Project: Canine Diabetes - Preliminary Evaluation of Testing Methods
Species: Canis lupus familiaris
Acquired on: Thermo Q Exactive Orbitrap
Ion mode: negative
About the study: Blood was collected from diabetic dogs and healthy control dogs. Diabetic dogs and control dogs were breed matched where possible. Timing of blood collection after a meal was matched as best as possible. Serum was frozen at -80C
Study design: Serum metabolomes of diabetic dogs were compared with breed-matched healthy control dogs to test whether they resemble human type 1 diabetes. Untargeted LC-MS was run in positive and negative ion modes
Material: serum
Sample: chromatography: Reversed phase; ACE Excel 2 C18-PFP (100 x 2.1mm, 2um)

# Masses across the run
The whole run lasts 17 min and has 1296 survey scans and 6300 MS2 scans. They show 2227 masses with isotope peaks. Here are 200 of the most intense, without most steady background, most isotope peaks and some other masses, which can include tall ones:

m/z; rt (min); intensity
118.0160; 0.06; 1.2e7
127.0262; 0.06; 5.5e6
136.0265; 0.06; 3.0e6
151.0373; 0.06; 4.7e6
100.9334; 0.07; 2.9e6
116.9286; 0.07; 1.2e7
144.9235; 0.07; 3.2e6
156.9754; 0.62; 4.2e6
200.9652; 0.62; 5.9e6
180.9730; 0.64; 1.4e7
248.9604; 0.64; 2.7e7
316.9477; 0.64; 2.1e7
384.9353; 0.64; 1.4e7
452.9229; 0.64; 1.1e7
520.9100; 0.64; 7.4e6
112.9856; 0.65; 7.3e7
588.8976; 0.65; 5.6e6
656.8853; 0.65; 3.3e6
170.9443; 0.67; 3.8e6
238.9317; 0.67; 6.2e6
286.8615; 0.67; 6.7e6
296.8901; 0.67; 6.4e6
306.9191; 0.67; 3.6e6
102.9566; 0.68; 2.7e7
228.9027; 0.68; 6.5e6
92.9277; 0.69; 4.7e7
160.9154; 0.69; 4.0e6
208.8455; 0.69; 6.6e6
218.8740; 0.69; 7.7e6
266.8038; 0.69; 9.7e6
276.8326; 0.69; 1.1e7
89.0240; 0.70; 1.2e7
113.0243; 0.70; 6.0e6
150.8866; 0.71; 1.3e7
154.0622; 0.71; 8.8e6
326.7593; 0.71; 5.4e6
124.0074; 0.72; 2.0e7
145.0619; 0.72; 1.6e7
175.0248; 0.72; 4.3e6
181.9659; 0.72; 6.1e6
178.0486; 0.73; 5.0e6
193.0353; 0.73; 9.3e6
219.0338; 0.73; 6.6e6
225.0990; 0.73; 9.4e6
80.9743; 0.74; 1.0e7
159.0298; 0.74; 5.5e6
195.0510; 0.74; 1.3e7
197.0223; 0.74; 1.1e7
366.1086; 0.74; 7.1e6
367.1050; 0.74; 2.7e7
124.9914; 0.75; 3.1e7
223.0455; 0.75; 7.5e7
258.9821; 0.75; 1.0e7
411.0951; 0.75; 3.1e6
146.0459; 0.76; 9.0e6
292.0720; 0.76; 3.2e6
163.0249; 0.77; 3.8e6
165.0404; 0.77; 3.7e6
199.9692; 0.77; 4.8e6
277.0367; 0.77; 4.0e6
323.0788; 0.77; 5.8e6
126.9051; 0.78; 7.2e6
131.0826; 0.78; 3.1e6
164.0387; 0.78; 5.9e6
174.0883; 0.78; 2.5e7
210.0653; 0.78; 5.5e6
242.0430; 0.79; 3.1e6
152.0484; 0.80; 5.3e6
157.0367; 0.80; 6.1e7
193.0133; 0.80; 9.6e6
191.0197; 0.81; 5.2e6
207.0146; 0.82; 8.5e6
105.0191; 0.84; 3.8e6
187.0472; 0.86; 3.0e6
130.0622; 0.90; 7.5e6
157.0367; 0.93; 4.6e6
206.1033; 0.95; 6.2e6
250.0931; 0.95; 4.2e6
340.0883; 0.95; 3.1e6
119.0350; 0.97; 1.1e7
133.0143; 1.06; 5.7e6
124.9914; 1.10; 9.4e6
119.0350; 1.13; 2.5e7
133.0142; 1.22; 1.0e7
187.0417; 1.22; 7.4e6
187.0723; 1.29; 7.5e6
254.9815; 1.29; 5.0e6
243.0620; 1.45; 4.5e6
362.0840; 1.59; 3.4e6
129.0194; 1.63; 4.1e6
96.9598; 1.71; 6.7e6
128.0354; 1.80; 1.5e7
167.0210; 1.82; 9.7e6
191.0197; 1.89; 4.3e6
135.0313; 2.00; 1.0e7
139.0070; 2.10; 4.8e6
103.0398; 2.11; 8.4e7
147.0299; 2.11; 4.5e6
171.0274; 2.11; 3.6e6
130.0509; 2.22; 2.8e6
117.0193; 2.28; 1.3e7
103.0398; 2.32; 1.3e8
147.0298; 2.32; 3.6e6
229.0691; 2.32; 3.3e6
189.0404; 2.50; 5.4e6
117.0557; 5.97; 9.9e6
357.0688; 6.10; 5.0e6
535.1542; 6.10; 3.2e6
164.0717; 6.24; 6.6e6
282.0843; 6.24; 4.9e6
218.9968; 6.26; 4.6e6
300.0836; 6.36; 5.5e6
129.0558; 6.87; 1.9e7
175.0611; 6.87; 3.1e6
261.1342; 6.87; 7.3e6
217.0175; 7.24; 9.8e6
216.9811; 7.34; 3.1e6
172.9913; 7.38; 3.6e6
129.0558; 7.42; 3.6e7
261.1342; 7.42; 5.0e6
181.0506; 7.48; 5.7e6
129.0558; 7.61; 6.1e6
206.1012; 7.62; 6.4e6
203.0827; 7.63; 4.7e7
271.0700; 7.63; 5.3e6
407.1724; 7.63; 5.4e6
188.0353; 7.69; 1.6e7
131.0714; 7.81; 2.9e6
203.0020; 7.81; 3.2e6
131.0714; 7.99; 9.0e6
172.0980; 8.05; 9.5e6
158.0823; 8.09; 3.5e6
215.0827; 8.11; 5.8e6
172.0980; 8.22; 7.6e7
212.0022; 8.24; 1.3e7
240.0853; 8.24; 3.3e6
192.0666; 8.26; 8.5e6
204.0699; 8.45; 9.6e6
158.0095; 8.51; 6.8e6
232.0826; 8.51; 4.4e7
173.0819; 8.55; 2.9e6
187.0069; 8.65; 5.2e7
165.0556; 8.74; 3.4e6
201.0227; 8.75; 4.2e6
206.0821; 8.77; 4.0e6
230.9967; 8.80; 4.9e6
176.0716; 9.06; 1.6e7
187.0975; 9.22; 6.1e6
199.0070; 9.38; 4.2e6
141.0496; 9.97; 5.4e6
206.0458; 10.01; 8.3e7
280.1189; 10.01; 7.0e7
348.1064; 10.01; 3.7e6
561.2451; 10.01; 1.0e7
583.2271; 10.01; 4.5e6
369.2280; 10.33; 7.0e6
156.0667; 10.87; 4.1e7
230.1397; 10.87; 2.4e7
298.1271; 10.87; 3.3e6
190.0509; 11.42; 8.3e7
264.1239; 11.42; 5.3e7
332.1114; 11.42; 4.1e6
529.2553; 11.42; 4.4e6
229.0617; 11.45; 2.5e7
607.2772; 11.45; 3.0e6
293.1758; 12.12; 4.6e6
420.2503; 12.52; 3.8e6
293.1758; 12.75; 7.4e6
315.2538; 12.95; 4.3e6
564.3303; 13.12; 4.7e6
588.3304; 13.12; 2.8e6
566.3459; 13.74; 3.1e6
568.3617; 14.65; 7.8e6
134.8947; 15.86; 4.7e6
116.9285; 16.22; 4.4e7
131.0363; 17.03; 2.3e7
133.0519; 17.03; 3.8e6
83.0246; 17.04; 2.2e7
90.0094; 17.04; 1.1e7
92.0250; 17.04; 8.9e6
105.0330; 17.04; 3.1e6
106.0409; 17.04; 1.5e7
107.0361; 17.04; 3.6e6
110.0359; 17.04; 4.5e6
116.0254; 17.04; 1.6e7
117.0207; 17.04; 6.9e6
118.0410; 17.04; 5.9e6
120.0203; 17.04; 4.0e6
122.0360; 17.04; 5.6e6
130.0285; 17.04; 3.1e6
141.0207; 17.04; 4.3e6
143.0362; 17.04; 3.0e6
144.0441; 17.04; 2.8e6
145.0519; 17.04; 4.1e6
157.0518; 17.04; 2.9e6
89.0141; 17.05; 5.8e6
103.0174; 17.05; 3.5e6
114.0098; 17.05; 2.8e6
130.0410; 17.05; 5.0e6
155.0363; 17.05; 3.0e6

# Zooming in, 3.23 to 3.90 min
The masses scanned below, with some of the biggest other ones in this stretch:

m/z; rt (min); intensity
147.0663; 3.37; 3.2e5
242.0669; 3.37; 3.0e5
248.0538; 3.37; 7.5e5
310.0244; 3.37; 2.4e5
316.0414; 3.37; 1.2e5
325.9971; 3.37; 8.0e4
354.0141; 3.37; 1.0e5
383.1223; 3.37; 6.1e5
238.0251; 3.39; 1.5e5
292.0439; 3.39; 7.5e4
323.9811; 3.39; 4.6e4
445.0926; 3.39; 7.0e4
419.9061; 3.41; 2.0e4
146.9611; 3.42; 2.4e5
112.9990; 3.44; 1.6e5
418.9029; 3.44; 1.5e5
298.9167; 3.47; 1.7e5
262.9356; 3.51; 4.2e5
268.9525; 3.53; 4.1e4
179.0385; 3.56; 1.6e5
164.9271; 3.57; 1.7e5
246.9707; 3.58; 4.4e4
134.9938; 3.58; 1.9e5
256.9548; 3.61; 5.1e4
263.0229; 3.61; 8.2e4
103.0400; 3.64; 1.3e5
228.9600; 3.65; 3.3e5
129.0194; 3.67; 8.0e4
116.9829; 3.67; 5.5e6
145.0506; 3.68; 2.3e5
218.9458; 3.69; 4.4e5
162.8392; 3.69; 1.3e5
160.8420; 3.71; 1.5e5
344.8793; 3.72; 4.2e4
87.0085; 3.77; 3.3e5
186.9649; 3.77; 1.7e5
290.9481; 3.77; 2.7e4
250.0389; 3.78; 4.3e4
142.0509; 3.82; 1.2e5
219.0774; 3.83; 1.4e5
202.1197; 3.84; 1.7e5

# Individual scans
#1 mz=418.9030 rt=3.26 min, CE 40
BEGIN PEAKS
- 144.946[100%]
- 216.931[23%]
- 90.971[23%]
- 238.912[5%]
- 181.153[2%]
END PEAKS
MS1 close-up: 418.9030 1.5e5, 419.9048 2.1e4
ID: Likely inorganic or metal-containing ion. (p = 0.80)

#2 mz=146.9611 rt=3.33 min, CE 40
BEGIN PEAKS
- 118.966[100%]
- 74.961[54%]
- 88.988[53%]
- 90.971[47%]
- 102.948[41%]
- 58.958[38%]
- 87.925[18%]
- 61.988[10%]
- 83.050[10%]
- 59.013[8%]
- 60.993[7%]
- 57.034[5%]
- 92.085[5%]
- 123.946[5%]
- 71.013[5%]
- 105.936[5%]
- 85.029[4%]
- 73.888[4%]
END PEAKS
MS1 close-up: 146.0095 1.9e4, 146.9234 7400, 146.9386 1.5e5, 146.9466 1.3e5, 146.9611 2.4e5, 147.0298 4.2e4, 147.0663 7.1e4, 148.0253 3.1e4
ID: Likely inorganic or metal-containing ion. (p = 0.80) The spectrum may be mixed.

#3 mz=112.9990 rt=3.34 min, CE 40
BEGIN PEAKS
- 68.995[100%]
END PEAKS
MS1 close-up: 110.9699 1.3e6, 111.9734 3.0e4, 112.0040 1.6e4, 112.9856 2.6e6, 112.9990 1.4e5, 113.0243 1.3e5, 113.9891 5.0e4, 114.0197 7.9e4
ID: The ion is C3HN2O3-. Much of the strong signal is not assigned to this ion. The spectrum may be mixed.

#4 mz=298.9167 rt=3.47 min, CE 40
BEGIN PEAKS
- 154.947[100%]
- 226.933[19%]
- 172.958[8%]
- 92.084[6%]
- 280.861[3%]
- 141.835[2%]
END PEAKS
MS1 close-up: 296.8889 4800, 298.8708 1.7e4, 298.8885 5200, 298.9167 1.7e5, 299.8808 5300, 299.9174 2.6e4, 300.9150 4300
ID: Likely inorganic or metal-containing ion. (p = 0.80)

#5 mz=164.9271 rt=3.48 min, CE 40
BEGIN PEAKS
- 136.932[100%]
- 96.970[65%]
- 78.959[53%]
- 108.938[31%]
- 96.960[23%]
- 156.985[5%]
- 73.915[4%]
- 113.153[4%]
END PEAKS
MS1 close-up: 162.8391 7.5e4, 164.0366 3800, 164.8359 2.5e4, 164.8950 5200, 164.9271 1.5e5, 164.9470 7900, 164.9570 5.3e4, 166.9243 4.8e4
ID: Likely inorganic or metal-containing ion. (p = 0.80)

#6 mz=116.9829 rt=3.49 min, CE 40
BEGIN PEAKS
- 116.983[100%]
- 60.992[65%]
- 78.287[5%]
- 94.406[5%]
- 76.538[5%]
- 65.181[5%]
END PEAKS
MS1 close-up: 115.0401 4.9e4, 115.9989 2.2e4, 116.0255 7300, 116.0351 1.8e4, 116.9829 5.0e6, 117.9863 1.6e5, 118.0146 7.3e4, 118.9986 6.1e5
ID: Likely formula C3H2O5 ([M-H]-, ion C3HO5-). This scan alone may not settle the call. (p = 0.92).
Chance of each structure for C3H2O5 [M-H]-: O=C1OC(=O)C(O)O1 (in silico): 13% | carboxy 2-oxoacetate, O=CC(=O)OC(=O)O: 13% | not listed: 74%
Fragment ions: 60.992 CHO3- loss of C2O2 | 116.983 precursor

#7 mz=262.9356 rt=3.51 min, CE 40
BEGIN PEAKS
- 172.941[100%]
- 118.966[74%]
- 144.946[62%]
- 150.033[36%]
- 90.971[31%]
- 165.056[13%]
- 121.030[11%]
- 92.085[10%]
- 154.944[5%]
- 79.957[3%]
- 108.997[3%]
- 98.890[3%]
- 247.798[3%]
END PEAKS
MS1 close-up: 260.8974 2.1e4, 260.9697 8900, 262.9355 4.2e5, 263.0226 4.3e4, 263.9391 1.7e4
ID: Likely inorganic or metal-containing ion. (p = 0.80)

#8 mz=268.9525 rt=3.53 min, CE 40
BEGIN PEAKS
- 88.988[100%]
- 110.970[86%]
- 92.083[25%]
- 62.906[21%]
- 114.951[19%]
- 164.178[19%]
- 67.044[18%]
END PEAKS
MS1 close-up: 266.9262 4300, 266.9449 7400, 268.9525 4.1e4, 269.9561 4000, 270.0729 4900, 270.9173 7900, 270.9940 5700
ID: Likely inorganic or metal-containing ion. (p = 0.80)

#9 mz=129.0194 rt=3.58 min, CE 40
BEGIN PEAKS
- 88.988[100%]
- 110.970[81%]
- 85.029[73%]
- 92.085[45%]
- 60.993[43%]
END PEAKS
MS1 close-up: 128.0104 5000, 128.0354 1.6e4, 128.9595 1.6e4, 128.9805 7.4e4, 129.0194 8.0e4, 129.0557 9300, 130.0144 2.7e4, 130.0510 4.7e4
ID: The ion is C5H5O4-. (p = 0.99).
Fragment ions: 60.993 CHO3- loss of C4H4O | 85.029 C4H5O2- loss of CO2 | 88.988 C2HO4- loss of C3H4

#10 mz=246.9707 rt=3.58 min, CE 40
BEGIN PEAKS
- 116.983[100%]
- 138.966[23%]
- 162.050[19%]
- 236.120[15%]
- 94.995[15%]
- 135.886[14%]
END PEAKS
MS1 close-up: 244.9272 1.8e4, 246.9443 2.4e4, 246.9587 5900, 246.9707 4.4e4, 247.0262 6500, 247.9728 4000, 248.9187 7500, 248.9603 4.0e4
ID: Likely inorganic or metal-containing ion. (p = 0.65)

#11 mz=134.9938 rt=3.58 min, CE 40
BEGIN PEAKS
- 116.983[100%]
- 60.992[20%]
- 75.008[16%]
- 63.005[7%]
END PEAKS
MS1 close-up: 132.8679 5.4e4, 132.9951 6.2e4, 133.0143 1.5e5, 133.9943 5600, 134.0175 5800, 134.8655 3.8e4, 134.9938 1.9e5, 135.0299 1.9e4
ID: Tentative composition C3H3O6-. (p = 0.51).
Fragment ions: 60.992 CHO3- loss of C2H2O3 | 116.983 C3HO5- loss of H2O

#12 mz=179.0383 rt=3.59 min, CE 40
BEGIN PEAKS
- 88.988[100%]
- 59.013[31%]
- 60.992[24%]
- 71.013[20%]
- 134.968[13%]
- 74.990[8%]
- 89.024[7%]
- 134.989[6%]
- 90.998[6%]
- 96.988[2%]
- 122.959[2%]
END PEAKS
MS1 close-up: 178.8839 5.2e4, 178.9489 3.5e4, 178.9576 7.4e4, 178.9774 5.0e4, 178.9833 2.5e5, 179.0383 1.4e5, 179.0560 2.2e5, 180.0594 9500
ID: Tentative composition C6H11O4S-. (p = 0.84) The spectrum may be mixed.
Fragment ions: 59.013 C2H3O2- | 60.992 CHO3- | 71.013 C3H3O2- | 74.990 C2H3OS- | 88.988 C2HO4- loss of C4H10S | 89.024 C3H5O3- loss of C3H6OS

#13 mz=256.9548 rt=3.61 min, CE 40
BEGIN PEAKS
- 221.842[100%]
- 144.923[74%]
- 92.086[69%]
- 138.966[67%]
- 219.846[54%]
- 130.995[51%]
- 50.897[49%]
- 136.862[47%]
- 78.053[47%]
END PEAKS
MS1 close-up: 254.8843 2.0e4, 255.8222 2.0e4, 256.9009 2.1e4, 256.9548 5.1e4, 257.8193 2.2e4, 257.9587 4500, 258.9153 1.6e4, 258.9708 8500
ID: Likely inorganic or metal-containing ion. (p = 0.65)

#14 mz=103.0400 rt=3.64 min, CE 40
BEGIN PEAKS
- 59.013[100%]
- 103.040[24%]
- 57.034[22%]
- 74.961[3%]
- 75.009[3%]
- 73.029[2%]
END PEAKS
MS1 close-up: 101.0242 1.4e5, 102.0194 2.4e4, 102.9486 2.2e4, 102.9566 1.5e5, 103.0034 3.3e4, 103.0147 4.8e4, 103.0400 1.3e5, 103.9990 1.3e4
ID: The ion is C4H7O3-. (p = 0.99).
Fragment ions: 57.034 C3H5O- loss of CH2O2 | 59.013 C2H3O2- loss of C2H4O | 103.040 precursor

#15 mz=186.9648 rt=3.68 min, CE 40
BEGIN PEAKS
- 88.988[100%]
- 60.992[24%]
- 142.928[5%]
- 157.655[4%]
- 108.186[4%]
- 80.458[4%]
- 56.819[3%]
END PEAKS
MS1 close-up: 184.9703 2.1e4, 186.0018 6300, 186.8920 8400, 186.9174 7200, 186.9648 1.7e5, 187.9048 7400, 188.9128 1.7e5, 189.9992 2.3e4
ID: Likely inorganic or metal-containing ion. This scan alone may not settle the call. (p = 0.78)

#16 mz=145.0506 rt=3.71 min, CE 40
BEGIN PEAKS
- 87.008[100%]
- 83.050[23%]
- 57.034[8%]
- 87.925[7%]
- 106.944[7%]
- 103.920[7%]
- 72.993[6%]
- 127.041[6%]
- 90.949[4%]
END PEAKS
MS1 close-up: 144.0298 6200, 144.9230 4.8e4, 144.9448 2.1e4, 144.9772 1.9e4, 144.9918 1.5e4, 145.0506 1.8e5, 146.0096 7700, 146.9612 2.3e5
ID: The ion is C6H9O4-. (p = 1.00).
Fragment ions: 57.034 C3H5O- loss of C3H4O3 | 72.993 C2HO3- loss of C4H8O | 83.050 C5H7O- loss of CH2O3 | 87.008 C3H3O3- loss of C3H6O | 127.041 C6H7O3- loss of H2O

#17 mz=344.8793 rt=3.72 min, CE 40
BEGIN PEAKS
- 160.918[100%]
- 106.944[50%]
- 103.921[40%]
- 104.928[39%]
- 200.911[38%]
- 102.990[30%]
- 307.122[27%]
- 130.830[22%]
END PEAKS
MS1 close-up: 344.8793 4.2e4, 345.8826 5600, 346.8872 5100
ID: Likely inorganic or metal-containing ion. (p = 0.80)

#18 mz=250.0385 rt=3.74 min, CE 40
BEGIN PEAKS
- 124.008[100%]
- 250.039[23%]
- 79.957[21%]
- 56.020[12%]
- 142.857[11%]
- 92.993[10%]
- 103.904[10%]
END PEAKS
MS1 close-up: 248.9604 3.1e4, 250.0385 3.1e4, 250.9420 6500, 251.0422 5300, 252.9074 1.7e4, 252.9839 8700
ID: Likely formula C8H13NO6S ([M-H]-, ion C8H12NO6S-). This scan alone may not settle the call. (p = 0.83).
Fragment ions: 124.008 C2H6NO3S- | 250.039 precursor

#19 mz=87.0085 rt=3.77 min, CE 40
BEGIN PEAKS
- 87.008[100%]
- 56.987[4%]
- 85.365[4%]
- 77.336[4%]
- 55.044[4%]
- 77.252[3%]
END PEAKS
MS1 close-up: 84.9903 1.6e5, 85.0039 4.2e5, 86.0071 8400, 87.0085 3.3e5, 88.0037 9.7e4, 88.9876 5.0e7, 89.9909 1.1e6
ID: Tentative composition C3H3O3-. This ion alone may not settle the call.

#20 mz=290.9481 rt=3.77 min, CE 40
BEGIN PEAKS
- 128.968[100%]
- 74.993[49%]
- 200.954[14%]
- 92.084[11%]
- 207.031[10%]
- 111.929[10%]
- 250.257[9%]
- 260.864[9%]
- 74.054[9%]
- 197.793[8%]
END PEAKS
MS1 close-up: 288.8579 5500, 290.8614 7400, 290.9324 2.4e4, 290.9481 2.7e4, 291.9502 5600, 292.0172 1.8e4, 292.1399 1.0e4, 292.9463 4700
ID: Likely inorganic or metal-containing ion. This scan alone may not settle the call. (p = 0.78) The spectrum may be mixed.

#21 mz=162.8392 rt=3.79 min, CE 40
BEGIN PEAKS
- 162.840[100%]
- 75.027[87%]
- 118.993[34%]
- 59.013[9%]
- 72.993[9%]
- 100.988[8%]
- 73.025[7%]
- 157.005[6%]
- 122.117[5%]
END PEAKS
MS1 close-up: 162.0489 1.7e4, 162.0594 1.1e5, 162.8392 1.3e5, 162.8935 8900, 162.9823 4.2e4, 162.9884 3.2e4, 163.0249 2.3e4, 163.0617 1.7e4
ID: No confident formula. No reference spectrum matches. The spectrum may be mixed.

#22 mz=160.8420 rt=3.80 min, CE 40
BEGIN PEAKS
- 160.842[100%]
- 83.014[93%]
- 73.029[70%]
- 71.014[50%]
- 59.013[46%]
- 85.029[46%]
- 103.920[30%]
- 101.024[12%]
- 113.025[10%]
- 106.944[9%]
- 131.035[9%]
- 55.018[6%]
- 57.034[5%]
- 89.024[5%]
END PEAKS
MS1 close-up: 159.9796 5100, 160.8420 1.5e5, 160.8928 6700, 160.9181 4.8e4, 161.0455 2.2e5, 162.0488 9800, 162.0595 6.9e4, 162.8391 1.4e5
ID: No confident formula. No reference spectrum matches. The spectrum may be mixed.

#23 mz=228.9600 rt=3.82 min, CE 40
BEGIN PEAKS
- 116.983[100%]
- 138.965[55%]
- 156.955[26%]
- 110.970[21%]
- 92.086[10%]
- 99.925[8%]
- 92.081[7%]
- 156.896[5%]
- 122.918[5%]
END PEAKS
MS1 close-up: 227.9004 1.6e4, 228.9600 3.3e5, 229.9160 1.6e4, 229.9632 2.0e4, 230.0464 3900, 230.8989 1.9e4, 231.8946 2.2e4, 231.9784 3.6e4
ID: Likely inorganic or metal-containing ion. (p = 0.80)

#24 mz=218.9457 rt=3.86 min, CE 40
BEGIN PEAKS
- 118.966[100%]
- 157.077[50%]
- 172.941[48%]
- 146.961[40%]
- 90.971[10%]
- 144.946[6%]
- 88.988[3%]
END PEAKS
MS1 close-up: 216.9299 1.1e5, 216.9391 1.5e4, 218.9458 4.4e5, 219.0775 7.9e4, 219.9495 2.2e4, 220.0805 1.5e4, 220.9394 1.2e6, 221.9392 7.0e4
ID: Likely inorganic or metal-containing ion. (p = 0.80)

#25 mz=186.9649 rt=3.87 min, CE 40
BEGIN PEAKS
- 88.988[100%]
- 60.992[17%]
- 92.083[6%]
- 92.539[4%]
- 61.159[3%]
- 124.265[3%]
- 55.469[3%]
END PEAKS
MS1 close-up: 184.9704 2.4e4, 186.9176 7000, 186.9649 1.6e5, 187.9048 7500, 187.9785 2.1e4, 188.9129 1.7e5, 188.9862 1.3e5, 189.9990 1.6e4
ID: Likely inorganic or metal-containing ion. This scan alone may not settle the call. (p = 0.78)

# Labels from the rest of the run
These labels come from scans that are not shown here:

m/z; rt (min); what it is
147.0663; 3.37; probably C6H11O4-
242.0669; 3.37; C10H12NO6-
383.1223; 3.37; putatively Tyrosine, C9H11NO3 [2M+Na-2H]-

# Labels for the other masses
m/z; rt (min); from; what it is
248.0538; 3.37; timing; probably [M-H+HCOONa]- of the molecule that gives 383.1223 (putatively Tyrosine)
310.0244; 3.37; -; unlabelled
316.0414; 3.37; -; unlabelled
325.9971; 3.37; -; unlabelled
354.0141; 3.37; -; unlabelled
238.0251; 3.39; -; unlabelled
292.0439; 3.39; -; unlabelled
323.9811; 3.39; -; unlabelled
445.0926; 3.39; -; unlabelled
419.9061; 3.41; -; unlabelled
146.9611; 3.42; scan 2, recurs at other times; probably an inorganic or metal-containing ion (perhaps background, or a peak's tail)
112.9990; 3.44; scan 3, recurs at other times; probably C3HN2O3- (the spectrum may be mixed) (perhaps background, or a peak's tail)
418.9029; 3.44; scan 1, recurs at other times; probably an inorganic or metal-containing ion (perhaps background, or a peak's tail)
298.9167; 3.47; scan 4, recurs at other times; probably an inorganic or metal-containing ion (perhaps background, or a peak's tail)
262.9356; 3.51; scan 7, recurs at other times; probably an inorganic or metal-containing ion (perhaps background, or a peak's tail)
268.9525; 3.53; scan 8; probably an inorganic or metal-containing ion
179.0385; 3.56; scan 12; tentatively C6H11O4S- (the spectrum may be mixed)
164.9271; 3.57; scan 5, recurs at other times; probably an inorganic or metal-containing ion (perhaps background, or a peak's tail)
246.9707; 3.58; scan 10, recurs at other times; probably an inorganic or metal-containing ion (perhaps background, or a peak's tail)
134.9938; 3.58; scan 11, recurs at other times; tentatively C3H3O6- (perhaps background, or a peak's tail)
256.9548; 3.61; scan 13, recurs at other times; probably an inorganic or metal-containing ion (perhaps background, or a peak's tail)
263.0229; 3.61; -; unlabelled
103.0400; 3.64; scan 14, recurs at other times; C4H7O3- (perhaps background, or a peak's tail)
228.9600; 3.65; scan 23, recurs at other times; probably an inorganic or metal-containing ion (perhaps background, or a peak's tail)
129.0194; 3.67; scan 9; C5H5O4-
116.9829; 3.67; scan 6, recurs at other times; probably C3H2O5 [M-H]- (perhaps background, or a peak's tail)
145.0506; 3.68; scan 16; C6H9O4-
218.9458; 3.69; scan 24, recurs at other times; probably an inorganic or metal-containing ion (perhaps background, or a peak's tail)
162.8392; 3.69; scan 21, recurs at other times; unlabelled (perhaps background, or a peak's tail)
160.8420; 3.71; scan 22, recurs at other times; unlabelled (perhaps background, or a peak's tail)
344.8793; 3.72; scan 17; probably an inorganic or metal-containing ion
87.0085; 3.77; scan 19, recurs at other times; tentatively C3H3O3- (perhaps background, or a peak's tail)
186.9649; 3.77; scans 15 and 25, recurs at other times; probably an inorganic or metal-containing ion (perhaps background, or a peak's tail)
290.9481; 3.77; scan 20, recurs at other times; probably an inorganic or metal-containing ion (perhaps background, or a peak's tail)
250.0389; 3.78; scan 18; probably C8H13NO6S [M-H]-
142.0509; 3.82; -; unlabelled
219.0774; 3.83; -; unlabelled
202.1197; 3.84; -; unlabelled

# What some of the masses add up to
- At 3.37 min, 2 masses probably come from one molecule, putatively Tyrosine (C9H11NO3): 383.1223 [2M+Na-2H]- and 248.0538 [M-H+HCOONa]-.